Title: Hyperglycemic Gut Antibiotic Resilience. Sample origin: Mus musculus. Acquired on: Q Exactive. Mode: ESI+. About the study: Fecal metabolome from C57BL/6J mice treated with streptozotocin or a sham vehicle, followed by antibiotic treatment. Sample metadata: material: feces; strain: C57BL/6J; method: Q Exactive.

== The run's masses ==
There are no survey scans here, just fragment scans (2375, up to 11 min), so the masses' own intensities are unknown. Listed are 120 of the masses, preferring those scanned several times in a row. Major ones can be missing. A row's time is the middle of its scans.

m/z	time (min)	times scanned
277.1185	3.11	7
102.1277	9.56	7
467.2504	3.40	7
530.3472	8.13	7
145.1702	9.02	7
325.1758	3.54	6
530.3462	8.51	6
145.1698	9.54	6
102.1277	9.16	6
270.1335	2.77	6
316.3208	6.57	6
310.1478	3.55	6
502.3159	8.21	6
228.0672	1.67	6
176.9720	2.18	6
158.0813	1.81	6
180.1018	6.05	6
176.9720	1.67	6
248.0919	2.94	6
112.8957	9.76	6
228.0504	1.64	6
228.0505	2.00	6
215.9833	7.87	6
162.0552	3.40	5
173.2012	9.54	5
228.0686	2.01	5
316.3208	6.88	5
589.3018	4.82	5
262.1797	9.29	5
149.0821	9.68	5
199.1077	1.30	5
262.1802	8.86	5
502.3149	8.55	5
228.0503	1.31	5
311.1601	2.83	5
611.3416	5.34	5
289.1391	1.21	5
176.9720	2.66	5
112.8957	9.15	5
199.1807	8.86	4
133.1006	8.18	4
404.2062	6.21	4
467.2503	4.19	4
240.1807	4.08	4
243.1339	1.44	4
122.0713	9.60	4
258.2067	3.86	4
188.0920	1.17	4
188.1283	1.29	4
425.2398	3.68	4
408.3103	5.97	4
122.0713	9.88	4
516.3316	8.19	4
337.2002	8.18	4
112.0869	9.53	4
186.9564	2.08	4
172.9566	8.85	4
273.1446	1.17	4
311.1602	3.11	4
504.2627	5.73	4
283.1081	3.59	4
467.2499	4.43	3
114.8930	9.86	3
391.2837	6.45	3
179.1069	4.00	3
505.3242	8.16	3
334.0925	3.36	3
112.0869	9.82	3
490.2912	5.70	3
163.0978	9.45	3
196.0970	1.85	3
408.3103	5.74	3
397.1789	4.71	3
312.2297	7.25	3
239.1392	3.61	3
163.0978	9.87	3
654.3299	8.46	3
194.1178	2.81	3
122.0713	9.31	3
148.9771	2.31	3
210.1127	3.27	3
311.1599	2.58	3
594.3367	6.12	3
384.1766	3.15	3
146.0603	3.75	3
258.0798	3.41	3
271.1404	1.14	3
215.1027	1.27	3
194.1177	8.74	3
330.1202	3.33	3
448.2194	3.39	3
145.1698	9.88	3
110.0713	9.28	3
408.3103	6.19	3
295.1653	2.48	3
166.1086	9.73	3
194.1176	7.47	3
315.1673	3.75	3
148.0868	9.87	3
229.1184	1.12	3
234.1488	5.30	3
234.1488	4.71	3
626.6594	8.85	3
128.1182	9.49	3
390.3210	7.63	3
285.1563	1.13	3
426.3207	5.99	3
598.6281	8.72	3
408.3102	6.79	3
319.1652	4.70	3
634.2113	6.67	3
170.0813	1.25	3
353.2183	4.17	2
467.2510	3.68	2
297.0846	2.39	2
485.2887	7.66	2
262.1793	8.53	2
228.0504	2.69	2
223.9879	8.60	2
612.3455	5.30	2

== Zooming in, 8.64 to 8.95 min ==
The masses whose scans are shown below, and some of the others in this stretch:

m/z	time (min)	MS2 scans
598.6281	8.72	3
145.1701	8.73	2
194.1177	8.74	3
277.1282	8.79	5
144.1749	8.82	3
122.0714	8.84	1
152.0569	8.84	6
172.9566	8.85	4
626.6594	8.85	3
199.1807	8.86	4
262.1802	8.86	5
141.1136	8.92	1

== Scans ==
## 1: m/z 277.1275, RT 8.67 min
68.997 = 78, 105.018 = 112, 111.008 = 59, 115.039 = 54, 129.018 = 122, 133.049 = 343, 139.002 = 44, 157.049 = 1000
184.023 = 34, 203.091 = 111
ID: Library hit: Triethyl citrate; C12H20O7; [M+H]+; O(CC)C(=O)CC(O)(CC(=O)OCC)C(=O)OCC. (Carboxylic acids and derivatives).
Peak formulas, by exact mass:
203.091: C9H15O5+ (C3H6O2 lost)
157.049: C7H9O4+
133.049: C5H9O4+
129.018: C5H5O4+
115.039: C5H7O3+
111.008: C5H3O3+
105.018: C3H5O4+
68.997: C3HO2+

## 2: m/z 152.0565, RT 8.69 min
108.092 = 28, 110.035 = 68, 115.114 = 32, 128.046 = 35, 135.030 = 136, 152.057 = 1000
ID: The ion is C5H6N5O+.
Peak formulas, by exact mass:
152.057: precursor
135.030: C5H3N4O+ (NH3 lost)
110.035: C4H4N3O+ (CH2N2 lost)

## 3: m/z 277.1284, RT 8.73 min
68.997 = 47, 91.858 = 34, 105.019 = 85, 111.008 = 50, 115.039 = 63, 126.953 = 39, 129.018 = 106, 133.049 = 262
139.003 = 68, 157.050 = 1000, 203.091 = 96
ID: [M+H]+ of Triethyl citrate (C12H20O7); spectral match. CCOC(=O)CC(O)(CC(=O)OCC)C(=O)OCC. (Organic acids and derivatives / Carboxylic acids and derivatives).
Peak formulas, by exact mass:
203.091: C9H15O5+ (C3H6O2 lost)
157.050: C7H9O4+
133.049: C5H9O4+
129.018: C5H5O4+
115.039: C5H7O3+
111.008: C5H3O3+
105.019: C3H5O4+
68.997: C3HO2+

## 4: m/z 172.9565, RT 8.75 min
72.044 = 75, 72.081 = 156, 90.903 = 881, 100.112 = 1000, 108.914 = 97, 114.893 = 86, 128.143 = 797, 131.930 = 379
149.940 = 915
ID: No annotation.

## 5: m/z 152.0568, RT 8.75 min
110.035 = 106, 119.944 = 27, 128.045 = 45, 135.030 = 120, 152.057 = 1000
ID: The ion is C5H6N5O+.
Peak formulas, by exact mass:
152.057: precursor
135.030: C5H3N4O+ (NH3 lost)
110.035: C4H4N3O+ (CH2N2 lost)

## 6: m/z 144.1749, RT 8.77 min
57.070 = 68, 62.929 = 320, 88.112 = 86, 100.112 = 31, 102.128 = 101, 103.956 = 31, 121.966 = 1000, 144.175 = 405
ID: Best ion formula, uncertain: C9H22N+. Much of the strong signal is not assigned to this ion.

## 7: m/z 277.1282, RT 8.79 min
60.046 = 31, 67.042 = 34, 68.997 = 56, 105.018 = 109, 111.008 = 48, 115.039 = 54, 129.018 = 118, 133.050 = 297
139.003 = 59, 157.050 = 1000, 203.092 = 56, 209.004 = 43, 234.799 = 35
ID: Triethyl citrate, C12H20O7, [M+H]+, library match (level 2). SMILES CCOC(=O)CC(O)(CC(=O)OCC)C(=O)OCC. Compound class: Organic acids and derivatives / Carboxylic acids and derivatives.
Peak formulas, by exact mass:
203.092: C9H15O5+ (C3H6O2 lost)
157.050: C7H9O4+
133.050: C5H9O4+
129.018: C5H5O4+
115.039: C5H7O3+
111.008: C5H3O3+
105.018: C3H5O4+
68.997: C3HO2+

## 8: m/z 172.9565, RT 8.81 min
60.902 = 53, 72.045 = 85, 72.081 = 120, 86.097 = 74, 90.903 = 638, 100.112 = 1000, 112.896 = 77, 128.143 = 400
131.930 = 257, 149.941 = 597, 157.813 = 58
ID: No annotation.

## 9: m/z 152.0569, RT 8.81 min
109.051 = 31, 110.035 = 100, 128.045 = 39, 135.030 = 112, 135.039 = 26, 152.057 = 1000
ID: The ion is C5H6N5O+. Likely class: Imidazopyrimidines.
Peak formulas, by exact mass:
152.057: precursor
135.030: C5H3N4O+ (NH3 lost)
110.035: C4H4N3O+ (CH2N2 lost)
109.051: C4H5N4+ (HNCO lost)

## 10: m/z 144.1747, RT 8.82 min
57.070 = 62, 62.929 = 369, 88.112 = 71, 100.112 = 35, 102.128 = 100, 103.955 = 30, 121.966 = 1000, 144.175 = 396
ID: Best ion formula, uncertain: C9H22N+. Much of the strong signal is not assigned to this ion.

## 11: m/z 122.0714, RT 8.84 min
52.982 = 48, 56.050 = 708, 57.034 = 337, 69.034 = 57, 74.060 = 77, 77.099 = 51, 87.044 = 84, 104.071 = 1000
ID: Small ions: 69.034 C4H5O+, 57.034 C3H5O+.

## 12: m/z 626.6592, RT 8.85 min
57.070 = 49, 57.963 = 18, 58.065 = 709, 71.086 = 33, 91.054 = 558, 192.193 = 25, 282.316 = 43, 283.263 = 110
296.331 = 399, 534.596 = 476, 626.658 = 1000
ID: [M]+ of C44H84N; a weak lead is benzyl-methyl-dioctadecylazanium, CCCCCCCCCCCCCCCCCC[N+](C)(CCCCCCCCCCCCCCCCCC)Cc1ccccc1 or something close to it. Likely class: Benzene and substituted derivatives.
Peak formulas, by exact mass:
626.658: precursor
534.596: C37H76N+ (C7H8 lost)
296.331: C20H42N+
282.316: C19H40N+
91.054: C7H7+
71.086: C5H11+
58.065: C3H8N+
57.070: C4H9+

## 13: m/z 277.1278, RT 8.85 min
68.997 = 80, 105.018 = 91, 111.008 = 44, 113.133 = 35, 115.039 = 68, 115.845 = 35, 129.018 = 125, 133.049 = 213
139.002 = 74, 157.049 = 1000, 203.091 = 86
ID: Triethyl citrate, C12H20O7, [M+H]+, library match (level 2). SMILES CCOC(=O)CC(O)(CC(=O)OCC)C(=O)OCC. Class: Organic acids and derivatives > Carboxylic acids and derivatives.
Peak formulas, by exact mass:
203.091: C9H15O5+ (C3H6O2 lost)
157.049: C7H9O4+
133.049: C5H9O4+
129.018: C5H5O4+
115.039: C5H7O3+
111.008: C5H3O3+
105.018: C3H5O4+
68.997: C3HO2+

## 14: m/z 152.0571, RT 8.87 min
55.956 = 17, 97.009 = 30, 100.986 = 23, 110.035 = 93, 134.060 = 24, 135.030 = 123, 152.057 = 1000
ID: The ion is C5H6N5O+.
Peak formulas, by exact mass:
152.057: precursor
135.030: C5H3N4O+ (NH3 lost)
110.035: C4H4N3O+ (CH2N2 lost)

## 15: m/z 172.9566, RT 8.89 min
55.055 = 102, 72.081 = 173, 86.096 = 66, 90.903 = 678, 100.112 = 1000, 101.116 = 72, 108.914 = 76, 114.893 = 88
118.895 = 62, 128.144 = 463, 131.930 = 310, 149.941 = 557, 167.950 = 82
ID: Unknown.

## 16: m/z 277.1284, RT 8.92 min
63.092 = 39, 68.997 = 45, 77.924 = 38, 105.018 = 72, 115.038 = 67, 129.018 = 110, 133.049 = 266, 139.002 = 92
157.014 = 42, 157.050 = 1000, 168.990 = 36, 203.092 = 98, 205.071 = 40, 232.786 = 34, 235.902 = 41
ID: Neutral formula C12H20O7 ([M+H]+); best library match Triethyl citrate, SMILES CCOC(=O)CC(O)(CC(=O)OCC)C(=O)OCC. Compound class: Carboxylic acids and derivatives.
Peak formulas, by exact mass:
203.092: C9H15O5+ (C3H6O2 lost)
157.050: C7H9O4+
133.049: C5H9O4+
129.018: C5H5O4+
115.038: C5H7O3+
105.018: C3H5O4+
68.997: C3HO2+

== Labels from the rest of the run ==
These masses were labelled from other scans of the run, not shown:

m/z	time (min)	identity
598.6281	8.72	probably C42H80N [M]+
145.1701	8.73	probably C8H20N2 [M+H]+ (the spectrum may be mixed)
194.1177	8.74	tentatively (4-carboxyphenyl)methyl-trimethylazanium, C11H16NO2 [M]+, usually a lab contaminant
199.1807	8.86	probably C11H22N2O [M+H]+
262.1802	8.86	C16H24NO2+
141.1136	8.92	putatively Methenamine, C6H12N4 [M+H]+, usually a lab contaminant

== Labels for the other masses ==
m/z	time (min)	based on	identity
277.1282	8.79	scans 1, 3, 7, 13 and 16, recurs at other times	putatively Triethyl citrate, C12H20O7 [M+H]+, usually a lab contaminant (perhaps background, or a peak's tail)
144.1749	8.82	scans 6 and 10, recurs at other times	tentatively C9H22N+ (the spectrum may be mixed) (perhaps background, or a peak's tail)
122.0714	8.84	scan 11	unassigned
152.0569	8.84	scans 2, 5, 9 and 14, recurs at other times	C5H6N5O+ (perhaps background, or a peak's tail)
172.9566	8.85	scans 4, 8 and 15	unassigned
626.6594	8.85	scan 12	tentatively benzyl-methyl-dioctadecylazanium or an isomer, C44H84N [M]+, usually a lab contaminant